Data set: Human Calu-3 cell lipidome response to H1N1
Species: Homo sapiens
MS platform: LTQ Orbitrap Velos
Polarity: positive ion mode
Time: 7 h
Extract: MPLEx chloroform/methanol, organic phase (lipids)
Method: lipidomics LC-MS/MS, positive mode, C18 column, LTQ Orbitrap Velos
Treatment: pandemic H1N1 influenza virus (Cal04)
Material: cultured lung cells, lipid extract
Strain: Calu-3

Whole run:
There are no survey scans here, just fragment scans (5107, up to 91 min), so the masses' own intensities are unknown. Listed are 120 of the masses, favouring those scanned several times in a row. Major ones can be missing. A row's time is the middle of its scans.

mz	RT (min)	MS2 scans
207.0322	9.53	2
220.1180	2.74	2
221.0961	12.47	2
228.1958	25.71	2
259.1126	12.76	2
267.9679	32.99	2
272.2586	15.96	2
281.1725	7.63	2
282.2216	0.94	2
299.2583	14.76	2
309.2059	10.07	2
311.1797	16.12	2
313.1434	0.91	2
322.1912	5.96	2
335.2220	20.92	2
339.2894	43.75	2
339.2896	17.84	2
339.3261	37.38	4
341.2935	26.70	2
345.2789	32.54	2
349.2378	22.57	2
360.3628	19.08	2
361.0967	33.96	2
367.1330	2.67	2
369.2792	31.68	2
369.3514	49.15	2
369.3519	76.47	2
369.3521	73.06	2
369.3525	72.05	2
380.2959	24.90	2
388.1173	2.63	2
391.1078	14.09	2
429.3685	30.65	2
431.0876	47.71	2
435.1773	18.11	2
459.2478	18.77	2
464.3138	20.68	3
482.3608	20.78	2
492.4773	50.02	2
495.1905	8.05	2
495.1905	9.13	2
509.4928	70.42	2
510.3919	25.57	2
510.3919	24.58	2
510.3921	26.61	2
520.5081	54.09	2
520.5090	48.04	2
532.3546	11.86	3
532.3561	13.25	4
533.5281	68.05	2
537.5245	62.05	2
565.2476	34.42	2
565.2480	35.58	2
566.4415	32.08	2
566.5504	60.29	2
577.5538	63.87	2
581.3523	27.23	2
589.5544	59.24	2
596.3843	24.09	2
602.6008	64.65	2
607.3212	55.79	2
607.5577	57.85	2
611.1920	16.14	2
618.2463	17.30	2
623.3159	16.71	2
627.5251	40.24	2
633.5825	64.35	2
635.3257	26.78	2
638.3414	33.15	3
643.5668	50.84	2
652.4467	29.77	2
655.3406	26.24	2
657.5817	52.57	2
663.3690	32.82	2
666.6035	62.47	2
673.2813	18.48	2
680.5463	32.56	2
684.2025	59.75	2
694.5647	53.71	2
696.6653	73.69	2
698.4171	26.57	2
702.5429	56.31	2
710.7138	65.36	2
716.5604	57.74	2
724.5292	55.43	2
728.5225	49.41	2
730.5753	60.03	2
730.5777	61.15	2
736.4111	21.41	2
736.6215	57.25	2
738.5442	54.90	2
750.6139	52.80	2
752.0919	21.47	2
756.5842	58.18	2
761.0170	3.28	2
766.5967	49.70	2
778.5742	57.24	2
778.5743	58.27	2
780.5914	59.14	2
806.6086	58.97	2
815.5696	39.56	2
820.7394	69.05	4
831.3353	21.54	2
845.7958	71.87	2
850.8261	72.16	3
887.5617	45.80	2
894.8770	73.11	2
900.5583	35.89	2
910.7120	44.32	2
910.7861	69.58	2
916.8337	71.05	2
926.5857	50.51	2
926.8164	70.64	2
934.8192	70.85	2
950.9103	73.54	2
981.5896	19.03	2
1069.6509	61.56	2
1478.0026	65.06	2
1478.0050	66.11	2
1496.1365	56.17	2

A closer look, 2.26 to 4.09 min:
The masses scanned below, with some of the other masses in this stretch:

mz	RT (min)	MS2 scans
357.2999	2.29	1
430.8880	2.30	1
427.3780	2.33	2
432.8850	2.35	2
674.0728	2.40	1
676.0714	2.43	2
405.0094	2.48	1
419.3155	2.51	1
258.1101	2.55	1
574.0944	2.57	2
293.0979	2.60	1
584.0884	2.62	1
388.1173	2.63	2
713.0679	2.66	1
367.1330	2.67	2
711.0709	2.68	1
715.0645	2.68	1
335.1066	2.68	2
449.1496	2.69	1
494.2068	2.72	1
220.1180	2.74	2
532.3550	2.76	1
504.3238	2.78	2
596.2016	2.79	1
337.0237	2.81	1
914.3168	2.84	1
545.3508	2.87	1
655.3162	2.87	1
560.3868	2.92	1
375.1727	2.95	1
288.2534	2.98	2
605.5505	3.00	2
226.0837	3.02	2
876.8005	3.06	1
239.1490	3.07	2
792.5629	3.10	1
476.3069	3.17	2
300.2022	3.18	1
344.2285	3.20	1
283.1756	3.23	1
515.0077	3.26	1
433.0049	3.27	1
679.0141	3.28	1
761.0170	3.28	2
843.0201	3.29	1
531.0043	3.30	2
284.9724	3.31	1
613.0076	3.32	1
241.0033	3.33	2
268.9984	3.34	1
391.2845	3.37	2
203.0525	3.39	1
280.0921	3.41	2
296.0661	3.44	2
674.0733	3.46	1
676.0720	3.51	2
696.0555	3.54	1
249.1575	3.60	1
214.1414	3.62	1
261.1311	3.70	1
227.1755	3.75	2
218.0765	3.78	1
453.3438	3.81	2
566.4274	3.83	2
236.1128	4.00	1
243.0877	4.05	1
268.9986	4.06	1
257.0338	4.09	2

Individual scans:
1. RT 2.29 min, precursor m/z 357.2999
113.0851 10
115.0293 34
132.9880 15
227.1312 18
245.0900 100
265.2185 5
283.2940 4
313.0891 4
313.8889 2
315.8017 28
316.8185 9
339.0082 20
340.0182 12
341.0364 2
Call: Ion formula probably C21H41O4+. A better scan would help confirm this. Much of the strong signal is not assigned to this ion.

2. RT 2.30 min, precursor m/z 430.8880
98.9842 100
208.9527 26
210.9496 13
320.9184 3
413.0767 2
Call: Likely inorganic or metal-containing ion. Confidence 0.80.

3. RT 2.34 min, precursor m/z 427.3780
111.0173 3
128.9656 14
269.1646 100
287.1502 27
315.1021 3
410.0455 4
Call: Ion formula probably C26H51O4+. A better scan would help confirm this. Much of the strong signal is not assigned to this ion.

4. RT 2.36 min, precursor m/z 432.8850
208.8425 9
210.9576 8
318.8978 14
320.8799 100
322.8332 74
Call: Likely inorganic or metal-containing ion. Confidence 0.80.

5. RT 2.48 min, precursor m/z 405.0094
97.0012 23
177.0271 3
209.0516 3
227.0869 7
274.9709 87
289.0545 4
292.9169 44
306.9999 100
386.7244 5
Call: Ion formula probably C9H15N2O12P2+. A better scan would help confirm this.

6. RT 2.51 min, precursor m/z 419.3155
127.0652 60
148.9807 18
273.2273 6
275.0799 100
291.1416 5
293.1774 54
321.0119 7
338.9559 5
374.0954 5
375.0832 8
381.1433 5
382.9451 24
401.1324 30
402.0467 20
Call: Composition C26H43O4+; not identified further. A better scan would help confirm this. Much of the strong signal is not assigned to this ion.

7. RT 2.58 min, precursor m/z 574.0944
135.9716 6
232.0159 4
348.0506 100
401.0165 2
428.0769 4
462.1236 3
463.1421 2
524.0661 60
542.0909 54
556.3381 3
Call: Composition C16H26N5O14P2+; not identified further. A better scan would help confirm this.

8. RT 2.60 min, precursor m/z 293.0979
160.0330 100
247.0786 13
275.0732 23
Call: Composition C10H17N2O8+; not identified further. A better scan would help confirm this.

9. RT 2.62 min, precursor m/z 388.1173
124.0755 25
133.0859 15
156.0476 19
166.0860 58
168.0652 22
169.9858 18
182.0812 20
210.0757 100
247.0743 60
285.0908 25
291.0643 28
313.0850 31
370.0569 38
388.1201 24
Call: Likely O=C(O)CNC(=O)C(CS)NC(=O)CCC(NCc1ccco1)C(=O)O or a close isomer (C15H21N3O7S, [M+H]+). Confidence 0.71. Likely class: Carboxylic acids and derivatives.
Assigned peaks:
  388.1201 precursor
  313.0850 C13H17N2O5S+ (loss of C2H5NO2)
  291.0643 C10H15N2O6S+ (loss of C5H7NO)
  285.0908 C12H17N2O4S+ (loss of C3H5NO3)
  247.0743 C9H15N2O4S+ (loss of C6H7NO3)
  210.0757 C10H12NO4+ (loss of C5H10N2O3S)
  182.0812 C9H12NO3+
  168.0652 C8H10NO3+
  166.0860 C9H12NO2+
  156.0476 C7H10NOS+
  133.0859 C6H13O3+
  124.0755 C7H10NO+

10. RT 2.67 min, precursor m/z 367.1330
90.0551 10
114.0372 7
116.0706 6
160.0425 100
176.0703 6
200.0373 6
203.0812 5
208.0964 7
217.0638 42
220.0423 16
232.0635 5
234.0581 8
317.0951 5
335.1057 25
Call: [M+H]+ of C17H22N2O5S, probably COC(=O)C(NC(=O)Cc1ccccc1)C1NC(C(=O)O)C(C)(C)S1. Confidence 0.72. Likely class: Carboxylic acids and derivatives.
Assigned peaks:
  335.1057 C16H19N2O4S+ (loss of CH4O)
  317.0951 C16H17N2O3S+
  234.0581 C12H12NO2S+ (loss of C5H11NO3)
  232.0635 C9H14NO4S+ from *C(C(=O)OC)C1NC(C(=O)O)C(C)(C)S1
  220.0423 C11H10NO2S+ (loss of C6H13NO3)
  208.0964 C11H14NO3+ from *C(NC(=O)Cc1ccccc1)C(=O)OC
  203.0812 C11H11N2O2+ (loss of C6H12O3S)
  200.0373 C8H10NO3S+ (loss of C9H13NO2)
  176.0703 C10H10NO2+ (loss of C7H13NO3S)
  160.0425 C6H10NO2S+ from *C1NC(C(=O)O)C(C)(C)S1
  116.0706 C5H10NO2+
  114.0372 C5H8NS+
  90.0551 C3H8NO2+
Candidates for C17H22N2O5S [M+H]+, with the chance of each:
  COC(=O)C(NC(=O)Cc1ccccc1)C1NC(C(=O)O)C(C)(C)S1 72%
  other 28%

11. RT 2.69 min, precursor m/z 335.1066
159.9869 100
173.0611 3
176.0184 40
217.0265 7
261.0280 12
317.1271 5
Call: Composition C16H19N2O4S+; not identified further. A better scan would help confirm this. Much of the strong signal is not assigned to this ion.

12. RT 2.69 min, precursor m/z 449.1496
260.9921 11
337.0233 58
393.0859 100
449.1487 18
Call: Ion formula probably C19H31O8P2+. A better scan would help confirm this. Confidence 0.71.
Assigned peaks:
  449.1487 precursor
  393.0859 C15H23O8P2+ (loss of C4H8)
  337.0233 C11H15O8P2+ (loss of C8H16)
  260.9921 C5H11O8P2+ (loss of C14H20)
Candidates for C19H30O8P2 [M+H]+, with the chance of each:
  CC(C)(C)c1ccc(OP2(=O)OCC3(COP(=O)(O)OC3)CO2)c(C(C)(C)C)c1 32%
  other 68%

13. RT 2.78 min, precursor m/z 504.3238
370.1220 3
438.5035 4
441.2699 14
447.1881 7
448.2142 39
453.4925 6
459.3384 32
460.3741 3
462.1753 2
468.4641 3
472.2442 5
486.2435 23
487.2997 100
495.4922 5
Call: Ion formula probably C29H47NO4P+. A better scan would help confirm this.

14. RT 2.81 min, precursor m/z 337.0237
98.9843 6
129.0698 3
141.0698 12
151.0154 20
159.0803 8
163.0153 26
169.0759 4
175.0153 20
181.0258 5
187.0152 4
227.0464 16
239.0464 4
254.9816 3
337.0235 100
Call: Reads as calcium adduct ion (CaC13H13O8+). Confidence 0.56.

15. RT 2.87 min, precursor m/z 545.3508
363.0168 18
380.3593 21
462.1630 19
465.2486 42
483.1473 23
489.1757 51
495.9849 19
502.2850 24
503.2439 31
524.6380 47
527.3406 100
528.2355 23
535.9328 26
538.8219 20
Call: Ion formula probably C31H50N2O4P+. This ion alone may not settle the call.

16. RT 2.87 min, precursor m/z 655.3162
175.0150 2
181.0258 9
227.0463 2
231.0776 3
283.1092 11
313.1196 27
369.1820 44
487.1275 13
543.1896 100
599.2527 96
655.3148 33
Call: Mass differences fit C4H8 to 599.2527. Ranked ion formulas (unconfirmed): C40H44N2NaO5+, score 0.22.

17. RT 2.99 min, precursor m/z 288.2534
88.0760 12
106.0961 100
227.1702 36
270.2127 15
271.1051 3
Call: Ion C16H34NO3+, likely [M+H]+ of C16H33NO3; structure open. Much of the strong signal is not assigned to this ion.

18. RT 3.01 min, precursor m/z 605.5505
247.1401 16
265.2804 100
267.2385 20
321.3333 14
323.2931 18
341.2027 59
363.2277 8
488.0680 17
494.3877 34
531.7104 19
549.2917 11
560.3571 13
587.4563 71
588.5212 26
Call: Composition C39H73O4+; not identified further. A better scan would help confirm this.

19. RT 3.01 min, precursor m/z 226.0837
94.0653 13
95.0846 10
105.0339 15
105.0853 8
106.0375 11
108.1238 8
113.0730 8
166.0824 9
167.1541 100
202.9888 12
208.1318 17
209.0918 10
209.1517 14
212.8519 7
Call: Low-mass fragments fit 94.0653 C6H8N+.

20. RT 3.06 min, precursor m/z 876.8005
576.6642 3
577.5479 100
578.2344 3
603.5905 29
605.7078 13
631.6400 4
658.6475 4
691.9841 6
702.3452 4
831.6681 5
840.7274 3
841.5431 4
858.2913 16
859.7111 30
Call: Ion formula probably C55H106NO6+.

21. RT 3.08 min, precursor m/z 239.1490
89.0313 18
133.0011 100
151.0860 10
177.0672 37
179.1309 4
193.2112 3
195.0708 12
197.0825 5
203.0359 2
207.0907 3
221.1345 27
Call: Composition C10H23O6+; not identified further. A better scan would help confirm this. Much of the strong signal is not assigned to this ion.

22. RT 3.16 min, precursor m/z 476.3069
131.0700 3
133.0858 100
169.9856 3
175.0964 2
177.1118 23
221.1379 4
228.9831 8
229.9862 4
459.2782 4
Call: [M+NH4]+ of C20H42O11, probably decaethylene glycol, OCCOCCOCCOCCOCCOCCOCCOCCOCCOCCO. Confidence 0.87. Likely class: Organooxygen compounds.
Assigned peaks:
  177.1118 C8H17O4+ from *CCOCCOCCOCCO
  133.0858 C6H13O3+ from *CCOCCOCCO
Candidates for C20H42O11 [M+NH4]+, with the chance of each:
  decaethylene glycol, OCCOCCOCCOCCOCCOCCOCCOCCOCCOCCO 87%
  other 13%

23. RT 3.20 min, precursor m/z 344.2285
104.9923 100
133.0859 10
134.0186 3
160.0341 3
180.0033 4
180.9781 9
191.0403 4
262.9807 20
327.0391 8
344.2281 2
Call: Composition C14H34NO8+; not identified further. Much of the strong signal is not assigned to this ion.

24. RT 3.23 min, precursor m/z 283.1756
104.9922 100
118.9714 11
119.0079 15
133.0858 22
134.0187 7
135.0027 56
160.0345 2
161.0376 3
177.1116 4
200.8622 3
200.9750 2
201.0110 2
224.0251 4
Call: Ion formula probably C12H27O7+. Much of the strong signal is not assigned to this ion.

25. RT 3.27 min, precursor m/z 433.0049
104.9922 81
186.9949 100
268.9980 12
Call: Reads as salt cluster ion (C10H15O10Na6+). Confidence 0.87.

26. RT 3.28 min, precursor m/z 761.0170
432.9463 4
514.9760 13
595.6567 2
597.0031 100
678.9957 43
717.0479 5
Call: Reads as salt cluster ion (C18H27O18Na10+). A better scan would help confirm this. Confidence 0.84.

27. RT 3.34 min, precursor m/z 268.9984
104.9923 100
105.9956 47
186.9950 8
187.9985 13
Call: Reads as salt cluster ion (C6H9O6Na4+). Confidence 0.97.

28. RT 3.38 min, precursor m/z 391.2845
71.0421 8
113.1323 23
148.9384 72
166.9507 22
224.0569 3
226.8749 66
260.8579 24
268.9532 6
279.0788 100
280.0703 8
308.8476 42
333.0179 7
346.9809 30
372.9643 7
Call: Ion formula probably C24H39O4+. Much of the strong signal is not assigned to this ion.

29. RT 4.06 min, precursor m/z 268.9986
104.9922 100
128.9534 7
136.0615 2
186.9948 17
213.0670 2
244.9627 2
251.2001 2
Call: Reads as salt cluster ion (C6H9O6Na4+). Confidence 0.97.

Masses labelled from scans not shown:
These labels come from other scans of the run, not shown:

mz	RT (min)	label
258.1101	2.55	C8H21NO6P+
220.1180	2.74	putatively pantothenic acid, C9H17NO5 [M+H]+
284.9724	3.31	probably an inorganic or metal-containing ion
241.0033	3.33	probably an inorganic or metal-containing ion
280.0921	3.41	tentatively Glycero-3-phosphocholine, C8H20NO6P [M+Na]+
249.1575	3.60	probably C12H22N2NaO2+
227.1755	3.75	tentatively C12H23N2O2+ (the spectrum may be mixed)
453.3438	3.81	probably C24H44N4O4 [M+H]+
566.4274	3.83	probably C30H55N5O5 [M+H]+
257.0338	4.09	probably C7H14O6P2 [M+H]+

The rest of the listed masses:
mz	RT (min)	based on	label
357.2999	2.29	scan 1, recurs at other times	tentatively C21H41O4+ (the spectrum may be mixed) (perhaps background, or a peak's tail)
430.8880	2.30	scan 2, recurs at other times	probably an inorganic or metal-containing ion (perhaps background, or a peak's tail)
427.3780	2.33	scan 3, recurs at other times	tentatively C26H51O4+ (the spectrum may be mixed) (perhaps background, or a peak's tail)
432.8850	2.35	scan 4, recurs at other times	probably an inorganic or metal-containing ion (perhaps background, or a peak's tail)
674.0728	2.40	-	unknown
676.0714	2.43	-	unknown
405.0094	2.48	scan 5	tentatively C9H15N2O12P2+
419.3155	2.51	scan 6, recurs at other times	probably C26H43O4+ (the spectrum may be mixed) (perhaps background, or a peak's tail)
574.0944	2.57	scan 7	probably C16H26N5O14P2+
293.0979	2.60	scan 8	probably C10H17N2O8+
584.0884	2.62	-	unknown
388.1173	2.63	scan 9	likely O=C(O)CNC(=O)C(CS)NC(=O)CCC(NCc1ccco1)C(=O)O or an isomer, C15H21N3O7S [M+H]+
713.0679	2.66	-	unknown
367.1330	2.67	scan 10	likely COC(=O)C(NC(=O)Cc1ccccc1)C1NC(C(=O)O)C(C)(C)S1, C17H22N2O5S [M+H]+
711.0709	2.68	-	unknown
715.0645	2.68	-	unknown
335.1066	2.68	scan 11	probably C16H19N2O4S+ (the spectrum may be mixed)
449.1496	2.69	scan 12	tentatively C19H31O8P2+
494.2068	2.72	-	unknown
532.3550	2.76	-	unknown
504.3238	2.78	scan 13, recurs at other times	tentatively C29H47NO4P+ (perhaps background, or a peak's tail)
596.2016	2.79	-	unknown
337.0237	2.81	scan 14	probably a calcium adduct ion
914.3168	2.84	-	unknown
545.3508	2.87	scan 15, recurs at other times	tentatively C31H50N2O4P+ (perhaps background, or a peak's tail)
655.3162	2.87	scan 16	unknown
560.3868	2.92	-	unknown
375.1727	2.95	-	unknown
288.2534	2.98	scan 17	probably C16H33NO3 [M+H]+ (the spectrum may be mixed)
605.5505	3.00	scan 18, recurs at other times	probably C39H73O4+ (perhaps background, or a peak's tail)
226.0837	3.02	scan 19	unknown
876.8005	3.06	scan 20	tentatively C55H106NO6+
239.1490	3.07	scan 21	probably C10H23O6+ (the spectrum may be mixed)
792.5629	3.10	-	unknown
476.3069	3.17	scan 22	likely decaethylene glycol, C20H42O11 [M+NH4]+, usually a lab contaminant
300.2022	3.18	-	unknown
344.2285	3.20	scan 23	probably C14H34NO8+ (the spectrum may be mixed)
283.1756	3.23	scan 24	tentatively C12H27O7+ (the spectrum may be mixed)
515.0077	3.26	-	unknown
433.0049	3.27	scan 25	probably a salt cluster ion
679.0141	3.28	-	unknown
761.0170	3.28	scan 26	probably a salt cluster ion
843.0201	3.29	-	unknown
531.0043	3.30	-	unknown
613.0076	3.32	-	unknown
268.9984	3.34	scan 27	probably a salt cluster ion
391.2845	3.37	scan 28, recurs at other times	tentatively C24H39O4+ (the spectrum may be mixed) (perhaps background, or a peak's tail)
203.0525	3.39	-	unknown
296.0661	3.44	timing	probably [M+K]+ of the molecule that gives 280.0921 (tentatively Glycero-3-phosphocholine)
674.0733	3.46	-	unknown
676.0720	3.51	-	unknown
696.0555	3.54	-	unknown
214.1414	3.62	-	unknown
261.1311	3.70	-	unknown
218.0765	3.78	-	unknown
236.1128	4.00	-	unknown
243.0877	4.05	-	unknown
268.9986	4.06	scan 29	probably a salt cluster ion

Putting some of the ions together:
- At 3.41 min, 2 masses probably come from one molecule, tentatively Glycero-3-phosphocholine (C8H20NO6P): 280.0921 [M+Na]+ and 296.0661 [M+K]+.